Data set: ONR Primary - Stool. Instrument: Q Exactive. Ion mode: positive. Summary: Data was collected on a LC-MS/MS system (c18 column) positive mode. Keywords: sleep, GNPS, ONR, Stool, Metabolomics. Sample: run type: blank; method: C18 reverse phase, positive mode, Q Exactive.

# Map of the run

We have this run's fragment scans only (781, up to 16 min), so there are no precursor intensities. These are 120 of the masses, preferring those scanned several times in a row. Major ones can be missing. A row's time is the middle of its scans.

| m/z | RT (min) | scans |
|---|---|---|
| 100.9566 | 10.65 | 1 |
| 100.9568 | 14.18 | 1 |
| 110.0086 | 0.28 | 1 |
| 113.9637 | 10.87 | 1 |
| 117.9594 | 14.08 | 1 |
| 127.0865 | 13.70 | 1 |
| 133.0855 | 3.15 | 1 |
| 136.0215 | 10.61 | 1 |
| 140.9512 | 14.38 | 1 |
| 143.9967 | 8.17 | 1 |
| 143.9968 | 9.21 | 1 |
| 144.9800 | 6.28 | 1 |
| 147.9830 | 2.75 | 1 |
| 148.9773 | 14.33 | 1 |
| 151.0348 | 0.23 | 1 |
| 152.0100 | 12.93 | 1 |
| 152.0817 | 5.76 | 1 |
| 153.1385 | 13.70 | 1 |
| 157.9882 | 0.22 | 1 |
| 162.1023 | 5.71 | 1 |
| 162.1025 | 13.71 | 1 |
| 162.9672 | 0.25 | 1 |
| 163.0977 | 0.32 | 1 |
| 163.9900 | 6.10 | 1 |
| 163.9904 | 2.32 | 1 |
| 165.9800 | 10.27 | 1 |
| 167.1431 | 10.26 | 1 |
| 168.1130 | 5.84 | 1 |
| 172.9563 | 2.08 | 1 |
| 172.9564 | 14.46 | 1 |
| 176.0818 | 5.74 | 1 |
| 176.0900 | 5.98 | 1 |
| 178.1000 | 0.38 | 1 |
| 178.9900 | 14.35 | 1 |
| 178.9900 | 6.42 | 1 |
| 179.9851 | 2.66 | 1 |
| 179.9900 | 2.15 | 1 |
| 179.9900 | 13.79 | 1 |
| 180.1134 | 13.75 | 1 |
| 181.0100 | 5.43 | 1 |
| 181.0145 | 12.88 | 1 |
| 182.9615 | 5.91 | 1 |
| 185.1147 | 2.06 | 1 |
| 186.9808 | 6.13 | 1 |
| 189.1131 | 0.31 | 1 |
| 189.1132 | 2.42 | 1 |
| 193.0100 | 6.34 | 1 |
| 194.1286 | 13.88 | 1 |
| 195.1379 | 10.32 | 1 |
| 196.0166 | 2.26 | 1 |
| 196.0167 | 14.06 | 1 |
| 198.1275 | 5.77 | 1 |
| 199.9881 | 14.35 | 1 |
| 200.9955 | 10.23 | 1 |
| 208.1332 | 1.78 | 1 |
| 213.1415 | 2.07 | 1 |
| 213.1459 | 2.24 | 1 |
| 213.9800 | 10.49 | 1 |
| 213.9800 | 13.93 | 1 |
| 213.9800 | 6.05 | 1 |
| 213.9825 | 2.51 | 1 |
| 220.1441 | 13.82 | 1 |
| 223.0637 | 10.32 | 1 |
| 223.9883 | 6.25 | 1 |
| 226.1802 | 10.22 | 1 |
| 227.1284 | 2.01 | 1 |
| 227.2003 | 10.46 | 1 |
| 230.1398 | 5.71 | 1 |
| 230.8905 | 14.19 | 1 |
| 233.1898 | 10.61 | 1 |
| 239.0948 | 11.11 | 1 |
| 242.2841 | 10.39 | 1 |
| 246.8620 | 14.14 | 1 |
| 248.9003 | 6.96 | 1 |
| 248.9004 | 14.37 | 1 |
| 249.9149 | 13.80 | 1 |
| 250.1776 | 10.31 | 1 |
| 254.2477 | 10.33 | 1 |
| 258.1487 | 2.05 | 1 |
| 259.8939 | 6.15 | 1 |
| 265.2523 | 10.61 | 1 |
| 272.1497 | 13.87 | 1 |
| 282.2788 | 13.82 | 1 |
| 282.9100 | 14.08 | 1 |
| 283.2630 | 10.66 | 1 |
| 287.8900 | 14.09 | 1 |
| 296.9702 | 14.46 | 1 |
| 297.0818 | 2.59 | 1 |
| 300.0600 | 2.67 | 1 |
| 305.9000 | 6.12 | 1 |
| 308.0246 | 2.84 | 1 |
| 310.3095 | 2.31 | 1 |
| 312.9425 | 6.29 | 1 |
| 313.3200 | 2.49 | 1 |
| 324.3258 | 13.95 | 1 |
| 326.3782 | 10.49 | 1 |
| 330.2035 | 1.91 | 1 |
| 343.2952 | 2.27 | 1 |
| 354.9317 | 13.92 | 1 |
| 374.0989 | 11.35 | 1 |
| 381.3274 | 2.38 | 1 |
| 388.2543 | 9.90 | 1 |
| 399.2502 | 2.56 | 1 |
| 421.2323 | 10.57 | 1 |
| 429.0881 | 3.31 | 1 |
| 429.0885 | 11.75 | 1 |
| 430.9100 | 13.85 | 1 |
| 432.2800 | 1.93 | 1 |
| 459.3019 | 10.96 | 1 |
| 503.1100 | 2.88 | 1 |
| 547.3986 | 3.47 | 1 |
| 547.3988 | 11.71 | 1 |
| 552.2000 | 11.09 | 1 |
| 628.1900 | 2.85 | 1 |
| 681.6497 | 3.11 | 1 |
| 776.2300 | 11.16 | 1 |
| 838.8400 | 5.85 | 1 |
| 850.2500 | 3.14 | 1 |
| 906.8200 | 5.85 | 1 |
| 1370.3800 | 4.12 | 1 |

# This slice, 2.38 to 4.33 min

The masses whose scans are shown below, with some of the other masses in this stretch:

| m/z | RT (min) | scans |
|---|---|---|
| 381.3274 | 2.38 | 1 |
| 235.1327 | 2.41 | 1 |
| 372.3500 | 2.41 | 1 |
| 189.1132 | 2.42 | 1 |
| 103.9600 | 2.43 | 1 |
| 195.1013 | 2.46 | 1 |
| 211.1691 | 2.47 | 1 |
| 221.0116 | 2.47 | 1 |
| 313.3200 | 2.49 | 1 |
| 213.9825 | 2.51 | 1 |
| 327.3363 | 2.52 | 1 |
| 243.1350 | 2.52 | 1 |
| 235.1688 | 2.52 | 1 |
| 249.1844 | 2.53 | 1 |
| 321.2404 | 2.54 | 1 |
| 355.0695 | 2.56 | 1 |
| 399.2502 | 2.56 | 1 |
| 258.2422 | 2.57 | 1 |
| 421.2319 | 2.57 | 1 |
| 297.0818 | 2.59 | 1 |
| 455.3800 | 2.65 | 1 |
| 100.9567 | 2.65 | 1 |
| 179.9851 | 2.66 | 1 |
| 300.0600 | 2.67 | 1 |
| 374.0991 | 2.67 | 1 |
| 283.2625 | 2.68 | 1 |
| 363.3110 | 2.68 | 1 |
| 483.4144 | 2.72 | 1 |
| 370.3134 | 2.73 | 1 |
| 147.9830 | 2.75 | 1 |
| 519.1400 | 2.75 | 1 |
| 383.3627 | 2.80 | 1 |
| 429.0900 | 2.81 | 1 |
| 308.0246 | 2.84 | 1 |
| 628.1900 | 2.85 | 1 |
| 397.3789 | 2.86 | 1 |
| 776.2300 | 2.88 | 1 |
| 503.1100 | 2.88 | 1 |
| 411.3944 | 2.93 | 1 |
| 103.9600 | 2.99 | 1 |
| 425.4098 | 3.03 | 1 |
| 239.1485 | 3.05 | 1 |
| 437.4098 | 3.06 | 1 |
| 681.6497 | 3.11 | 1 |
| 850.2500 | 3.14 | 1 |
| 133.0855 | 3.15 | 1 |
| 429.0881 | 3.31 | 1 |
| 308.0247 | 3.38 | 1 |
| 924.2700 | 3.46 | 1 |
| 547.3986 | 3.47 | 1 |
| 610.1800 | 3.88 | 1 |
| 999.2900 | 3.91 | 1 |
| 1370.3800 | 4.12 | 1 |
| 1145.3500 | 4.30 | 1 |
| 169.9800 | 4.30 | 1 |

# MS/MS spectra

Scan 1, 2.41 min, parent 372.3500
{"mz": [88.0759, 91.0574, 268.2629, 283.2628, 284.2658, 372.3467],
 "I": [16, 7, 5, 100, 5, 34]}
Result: Assigned product ions: 283.2628 C18H35O2+, 88.0759 C4H10NO+. Ion C22H46NO3+, likely [M+H]+ of C22H45NO3; structure open.
Candidates, with the chance of each:
- N,N-bis(2-hydroxyethyl)octadecanamide, CCCCCCCCCCCCCCCCCC(=O)N(CCO)CCO as [M+H]+: 0.07
- 2-(2-hydroxyethylamino)ethyl octadecanoate, CCCCCCCCCCCCCCCCCC(=O)OCCNCCO as [M+H]+: 0.07
- 2-hexadecanoyloxyethyl-(2-hydroxyethyl)-dimethylazanium, CCCCCCCCCCCCCCCC(=O)OCC[N+](C)(C)CCO as [M]+: 0.03
- other: 0.83

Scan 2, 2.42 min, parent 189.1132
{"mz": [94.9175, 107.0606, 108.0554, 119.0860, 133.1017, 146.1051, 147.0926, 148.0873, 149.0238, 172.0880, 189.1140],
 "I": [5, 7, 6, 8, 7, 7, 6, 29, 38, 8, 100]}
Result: Fragments: 148.0873 C8H10N3+, 108.0554 C5H6N3+, 107.0606 C6H7N2+. Composition C10H13N4+; not identified further.

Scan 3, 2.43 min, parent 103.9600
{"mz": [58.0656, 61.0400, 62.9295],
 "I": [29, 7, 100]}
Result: Likely inorganic or metal-containing ion. A better scan would help confirm this.

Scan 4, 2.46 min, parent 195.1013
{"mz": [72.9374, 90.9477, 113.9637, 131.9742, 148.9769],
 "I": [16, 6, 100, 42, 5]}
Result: Tentative composition C11H15O3+. Some main peaks are unassigned, so the spectrum may be mixed.

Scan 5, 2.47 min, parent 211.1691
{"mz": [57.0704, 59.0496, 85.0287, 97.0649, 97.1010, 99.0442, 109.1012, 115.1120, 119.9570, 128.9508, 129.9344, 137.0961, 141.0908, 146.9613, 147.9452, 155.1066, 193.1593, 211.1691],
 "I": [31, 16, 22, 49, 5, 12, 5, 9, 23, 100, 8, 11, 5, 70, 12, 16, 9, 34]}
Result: Precursor loses C4H8 to 155.1066. Assigned ions: 97.0649 C6H9O+, 57.0704 C4H9+. Ion C13H23O2+, likely [M+H]+ of C13H22O2; structure open. Some main peaks are unassigned, so the spectrum may be mixed.

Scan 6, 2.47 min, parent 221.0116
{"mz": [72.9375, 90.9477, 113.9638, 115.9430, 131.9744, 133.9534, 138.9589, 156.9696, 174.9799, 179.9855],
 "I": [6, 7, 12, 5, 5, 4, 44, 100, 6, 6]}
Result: Likely inorganic or metal-containing ion.

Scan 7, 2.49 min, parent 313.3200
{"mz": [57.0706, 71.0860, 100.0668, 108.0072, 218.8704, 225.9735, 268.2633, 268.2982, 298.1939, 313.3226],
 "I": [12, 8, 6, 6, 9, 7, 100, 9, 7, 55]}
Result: Fragments: 268.2633 C17H34NO+, 57.0706 C4H9+. Tentative composition C19H41N2O+.

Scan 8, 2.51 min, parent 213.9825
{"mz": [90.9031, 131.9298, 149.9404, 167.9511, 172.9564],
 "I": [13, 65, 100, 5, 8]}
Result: Likely inorganic or metal-containing ion.

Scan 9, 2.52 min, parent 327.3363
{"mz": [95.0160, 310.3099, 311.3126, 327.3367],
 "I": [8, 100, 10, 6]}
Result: Precursor loses NH3 to 310.3099. Ion C20H43N2O+, likely [M+H]+ of C20H42N2O; structure open. Likely class: Fatty Acyls.

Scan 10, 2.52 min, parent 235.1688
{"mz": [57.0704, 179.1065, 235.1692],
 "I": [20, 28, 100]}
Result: Precursor loses C4H8 to 179.1065. Peaks explained: 179.1065 C11H15O2+, 57.0704 C4H9+. Tentatively 3,5-Ditert-butyl-4-hydroxybenzaldehyde, CC(C)(C)c1cc(C=O)cc(C(C)(C)C)c1O or a related isomer (C15H22O2, [M+H]+).
Candidates for C15H22O2 [M+H]+, with the chance of each:
- 3,5-Ditert-butyl-4-hydroxybenzaldehyde, CC(C)(C)c1cc(C=O)cc(C(C)(C)C)c1O: 0.44
- 3,5-Di-tert-butylsalicylaldehyde, CC(C)(C)c1cc(C=O)c(O)c(C(C)(C)C)c1: 0.06
- other: 0.50

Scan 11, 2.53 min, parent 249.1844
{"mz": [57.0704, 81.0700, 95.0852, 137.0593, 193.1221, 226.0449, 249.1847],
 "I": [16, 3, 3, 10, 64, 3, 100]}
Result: Precursor loses C4H8 to 193.1221. Fragment formulas: 193.1221 C12H17O2+, 137.0593 C8H9O2+, 57.0704 C4H9+. Likely 3',5'-Bis(tert-butyl)-4'-hydroxyacetophenone, CC(=O)c1cc(C(C)(C)C)c(O)c(C(C)(C)C)c1 or a close isomer (C16H24O2, [M+H]+).
Candidates for C16H24O2 [M+H]+, with the chance of each:
- 3',5'-Bis(tert-butyl)-4'-hydroxyacetophenone, CC(=O)c1cc(C(C)(C)C)c(O)c(C(C)(C)C)c1: 0.43
- 1-(3,5-ditert-butyl-2-hydroxyphenyl)ethanone, CC(=O)c1cc(C(C)(C)C)cc(C(C)(C)C)c1O: 0.03
- 7-tert-butyl-2,2,8-trimethyl-3,4-dihydrochromen-6-ol, Cc1c2c(cc(O)c1C(C)(C)C)CCC(C)(C)O2: 0.03
- other: 0.51

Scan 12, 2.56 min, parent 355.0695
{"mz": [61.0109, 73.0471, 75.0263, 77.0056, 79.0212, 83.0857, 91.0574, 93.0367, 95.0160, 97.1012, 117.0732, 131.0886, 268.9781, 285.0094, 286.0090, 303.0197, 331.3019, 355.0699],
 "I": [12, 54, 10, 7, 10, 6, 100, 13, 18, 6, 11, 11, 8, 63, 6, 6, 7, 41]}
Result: Likely siloxane background ion.

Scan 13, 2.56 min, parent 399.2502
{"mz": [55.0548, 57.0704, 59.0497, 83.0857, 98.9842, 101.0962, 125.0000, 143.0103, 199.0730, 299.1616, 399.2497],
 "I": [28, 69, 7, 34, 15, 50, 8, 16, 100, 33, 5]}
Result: Fragment formulas: 199.0730 C6H16O5P+, 101.0962 C6H13O+, 57.0704 C4H9+. [M+H]+ of C18H39O7P, probably Tri(butoxyethyl)phosphate, CCCCOCCOP(=O)(OCCOCCCC)OCCOCCCC. Likely class: Organic phosphoric acids and derivatives.
Candidates for C18H39O7P [M+H]+, with the chance of each:
- Tri(butoxyethyl)phosphate, CCCCOCCOP(=O)(OCCOCCCC)OCCOCCCC: 0.78
- other: 0.22

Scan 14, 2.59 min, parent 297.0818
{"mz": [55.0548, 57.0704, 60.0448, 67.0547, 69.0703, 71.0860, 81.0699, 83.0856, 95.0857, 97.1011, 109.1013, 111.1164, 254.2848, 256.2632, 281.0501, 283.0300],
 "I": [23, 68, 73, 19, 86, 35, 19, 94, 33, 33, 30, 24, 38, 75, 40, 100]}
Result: Likely metal adduct ion. A better scan would help confirm this.

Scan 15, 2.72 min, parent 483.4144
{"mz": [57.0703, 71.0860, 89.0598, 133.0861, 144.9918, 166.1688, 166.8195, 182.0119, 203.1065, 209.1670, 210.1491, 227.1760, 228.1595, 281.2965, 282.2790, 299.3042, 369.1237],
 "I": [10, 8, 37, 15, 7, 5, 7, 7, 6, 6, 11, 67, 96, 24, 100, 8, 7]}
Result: Unassigned.

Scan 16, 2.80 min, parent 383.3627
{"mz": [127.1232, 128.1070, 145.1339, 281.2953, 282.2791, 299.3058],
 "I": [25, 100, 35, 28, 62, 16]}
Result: Assigned product ions: 282.2791 C18H36NO+, 128.1070 C7H14NO+. Ion C23H47N2O2+, likely [M+H]+ of C23H46N2O2; structure open. Likely class: Fatty Acyls.

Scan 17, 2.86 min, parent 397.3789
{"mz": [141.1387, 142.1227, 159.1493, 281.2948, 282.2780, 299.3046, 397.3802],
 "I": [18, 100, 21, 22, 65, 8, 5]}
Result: Fragment formulas: 299.3046 C18H39N2O+, 282.2780 C18H36NO+, 281.2948 C18H37N2+, 159.1493 C8H19N2O+, 142.1227 C8H16NO+, 141.1387 C8H17N2+. Ion C24H49N2O2+, likely [M+H]+ of C24H48N2O2; structure open. Likely class: Fatty Acyls.
Candidates for C24H48N2O2 [M+H]+, with the chance of each:
- CCCCCCCCCCCCCCCC(=O)NCCNC(=O)CCCCC (in silico): 0.13
- other: 0.87

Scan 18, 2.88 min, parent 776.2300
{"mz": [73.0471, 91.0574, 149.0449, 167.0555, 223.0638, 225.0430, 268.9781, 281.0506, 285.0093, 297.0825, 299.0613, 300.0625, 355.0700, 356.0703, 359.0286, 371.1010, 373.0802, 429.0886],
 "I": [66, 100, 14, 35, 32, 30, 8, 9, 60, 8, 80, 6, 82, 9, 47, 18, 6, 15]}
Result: Likely siloxane background ion.

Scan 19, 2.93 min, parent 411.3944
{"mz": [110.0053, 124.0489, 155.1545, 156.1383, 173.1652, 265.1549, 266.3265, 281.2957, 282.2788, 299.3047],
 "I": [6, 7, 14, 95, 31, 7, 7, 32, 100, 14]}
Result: Assigned product ions: 282.2788 C18H36NO+, 156.1383 C9H18NO+. Ion C25H51N2O2+, likely [M+H]+ of C25H50N2O2; structure open. Likely class: Fatty Acyls.
Candidates for C25H50N2O2 [M+H]+, with the chance of each:
- CCCCCCCCCCCCCCCC(=O)NCCNC(=O)CCCCCC (in silico): 0.13
- other: 0.87

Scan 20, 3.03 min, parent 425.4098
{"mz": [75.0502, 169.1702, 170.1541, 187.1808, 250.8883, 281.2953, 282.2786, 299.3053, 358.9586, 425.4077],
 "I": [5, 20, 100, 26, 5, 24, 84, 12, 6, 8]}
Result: Fragment formulas: 282.2786 C18H36NO+, 281.2953 C18H37N2+, 187.1808 C10H23N2O+, 170.1541 C10H20NO+. Ion C26H53N2O2+, likely [M+H]+ of C26H52N2O2; structure open.
Candidates for C26H52N2O2 [M+H]+, with the chance of each:
- CCCCCCCCCCCCCCCC(=O)NCCNC(=O)CCCCCCC (in silico): 0.20
- other: 0.80

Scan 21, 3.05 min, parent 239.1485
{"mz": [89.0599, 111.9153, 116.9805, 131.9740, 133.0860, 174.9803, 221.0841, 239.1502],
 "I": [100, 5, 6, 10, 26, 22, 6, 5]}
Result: Fragments: 133.0860 C6H13O3+, 89.0599 C4H9O2+. [M+H]+ of C10H22O6, probably pentaethylene glycol, OCCOCCOCCOCCOCCO.
Candidates for C10H22O6 [M+H]+, with the chance of each:
- pentaethylene glycol, OCCOCCOCCOCCOCCO: 0.77
- other: 0.23

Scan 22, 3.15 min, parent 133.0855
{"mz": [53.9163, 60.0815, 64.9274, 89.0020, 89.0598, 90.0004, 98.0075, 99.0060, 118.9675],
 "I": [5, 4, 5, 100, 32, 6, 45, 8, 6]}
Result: Composition C6H13O3+; not identified further. Some main peaks are unassigned, so the spectrum may be mixed.

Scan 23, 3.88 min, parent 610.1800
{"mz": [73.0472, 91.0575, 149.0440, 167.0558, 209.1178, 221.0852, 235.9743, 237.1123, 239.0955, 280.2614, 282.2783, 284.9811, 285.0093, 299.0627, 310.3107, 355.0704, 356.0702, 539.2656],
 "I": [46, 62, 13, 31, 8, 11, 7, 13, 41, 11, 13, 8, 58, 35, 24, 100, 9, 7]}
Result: Likely siloxane background ion.

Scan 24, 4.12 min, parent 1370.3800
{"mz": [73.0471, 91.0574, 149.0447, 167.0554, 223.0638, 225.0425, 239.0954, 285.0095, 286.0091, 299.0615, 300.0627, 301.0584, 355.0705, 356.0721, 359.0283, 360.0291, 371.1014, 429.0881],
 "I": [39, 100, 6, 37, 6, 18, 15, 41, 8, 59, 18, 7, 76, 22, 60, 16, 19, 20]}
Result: Likely siloxane background ion.

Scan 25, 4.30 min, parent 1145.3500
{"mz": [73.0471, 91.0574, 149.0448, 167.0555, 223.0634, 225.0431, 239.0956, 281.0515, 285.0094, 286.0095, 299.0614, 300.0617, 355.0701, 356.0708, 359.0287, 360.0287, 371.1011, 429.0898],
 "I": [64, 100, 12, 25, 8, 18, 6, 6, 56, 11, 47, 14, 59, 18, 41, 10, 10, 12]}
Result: Likely siloxane background ion.

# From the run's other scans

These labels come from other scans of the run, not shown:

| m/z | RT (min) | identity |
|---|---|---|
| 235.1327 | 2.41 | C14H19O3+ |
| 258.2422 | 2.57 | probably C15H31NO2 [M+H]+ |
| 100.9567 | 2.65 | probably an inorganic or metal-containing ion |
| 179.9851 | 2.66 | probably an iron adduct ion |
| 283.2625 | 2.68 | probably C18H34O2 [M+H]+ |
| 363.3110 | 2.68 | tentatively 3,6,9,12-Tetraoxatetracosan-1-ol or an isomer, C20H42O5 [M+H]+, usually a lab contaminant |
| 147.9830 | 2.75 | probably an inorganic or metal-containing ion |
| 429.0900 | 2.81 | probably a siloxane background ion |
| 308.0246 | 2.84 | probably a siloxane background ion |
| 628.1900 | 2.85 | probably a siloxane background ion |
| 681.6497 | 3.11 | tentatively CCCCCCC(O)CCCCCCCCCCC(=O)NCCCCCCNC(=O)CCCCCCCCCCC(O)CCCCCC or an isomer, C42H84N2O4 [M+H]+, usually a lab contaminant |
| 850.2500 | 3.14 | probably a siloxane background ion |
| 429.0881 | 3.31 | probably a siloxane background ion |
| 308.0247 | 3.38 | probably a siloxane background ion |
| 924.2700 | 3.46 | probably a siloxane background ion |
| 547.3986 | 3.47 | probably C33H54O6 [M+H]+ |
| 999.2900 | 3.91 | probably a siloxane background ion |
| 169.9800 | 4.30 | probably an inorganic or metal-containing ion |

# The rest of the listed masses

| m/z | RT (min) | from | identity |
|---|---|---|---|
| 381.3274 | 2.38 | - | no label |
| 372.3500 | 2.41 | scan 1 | probably C22H45NO3 [M+H]+ |
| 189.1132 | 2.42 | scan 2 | probably C10H13N4+ |
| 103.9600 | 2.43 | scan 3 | probably an inorganic or metal-containing ion |
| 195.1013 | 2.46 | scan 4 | tentatively C11H15O3+ (the spectrum may be mixed) |
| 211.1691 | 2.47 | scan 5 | probably C13H22O2 [M+H]+ (the spectrum may be mixed) |
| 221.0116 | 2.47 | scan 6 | probably an inorganic or metal-containing ion |
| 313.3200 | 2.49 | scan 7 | tentatively C19H41N2O+ |
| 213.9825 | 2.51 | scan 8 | probably an inorganic or metal-containing ion |
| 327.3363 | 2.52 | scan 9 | probably C20H42N2O [M+H]+ |
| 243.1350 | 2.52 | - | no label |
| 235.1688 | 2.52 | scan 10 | tentatively 3,5-Ditert-butyl-4-hydroxybenzaldehyde or an isomer, C15H22O2 [M+H]+, usually a lab contaminant |
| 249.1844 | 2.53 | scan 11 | likely 3',5'-Bis(tert-butyl)-4'-hydroxyacetophenone or an isomer, C16H24O2 [M+H]+, usually a lab contaminant |
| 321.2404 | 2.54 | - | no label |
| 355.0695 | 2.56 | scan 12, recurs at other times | probably a siloxane background ion (perhaps background, or a peak's tail) |
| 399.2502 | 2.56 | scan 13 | likely Tri(butoxyethyl)phosphate, C18H39O7P [M+H]+, usually a lab contaminant |
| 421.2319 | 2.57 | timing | probably [M+Na]+ of the molecule that gives 399.2502 (likely Tri(butoxyethyl)phosphate), usually a lab contaminant |
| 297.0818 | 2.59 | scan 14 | probably a metal adduct ion |
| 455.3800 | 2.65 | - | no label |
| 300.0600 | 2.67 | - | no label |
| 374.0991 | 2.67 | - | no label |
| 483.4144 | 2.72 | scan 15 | no label |
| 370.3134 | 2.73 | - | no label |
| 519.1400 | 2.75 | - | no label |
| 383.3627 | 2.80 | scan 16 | probably C23H46N2O2 [M+H]+ |
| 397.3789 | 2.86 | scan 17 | probably C24H48N2O2 [M+H]+ |
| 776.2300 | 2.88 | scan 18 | probably a siloxane background ion |
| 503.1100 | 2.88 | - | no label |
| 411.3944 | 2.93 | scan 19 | probably C25H50N2O2 [M+H]+ |
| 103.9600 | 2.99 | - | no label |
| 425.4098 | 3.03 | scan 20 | probably C26H52N2O2 [M+H]+ |
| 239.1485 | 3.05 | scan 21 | likely pentaethylene glycol, C10H22O6 [M+H]+, usually a lab contaminant |
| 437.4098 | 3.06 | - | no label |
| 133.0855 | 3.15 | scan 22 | probably C6H13O3+ (the spectrum may be mixed) |
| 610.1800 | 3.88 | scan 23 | probably a siloxane background ion |
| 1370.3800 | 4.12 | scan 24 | probably a siloxane background ion |
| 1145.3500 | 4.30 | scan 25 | probably a siloxane background ion |

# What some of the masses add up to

- At 2.56 min, 2 masses probably come from one molecule, likely Tri(butoxyethyl)phosphate (C18H39O7P), usually a lab contaminant: 399.2502 [M+H]+ and 421.2319 [M+Na]+.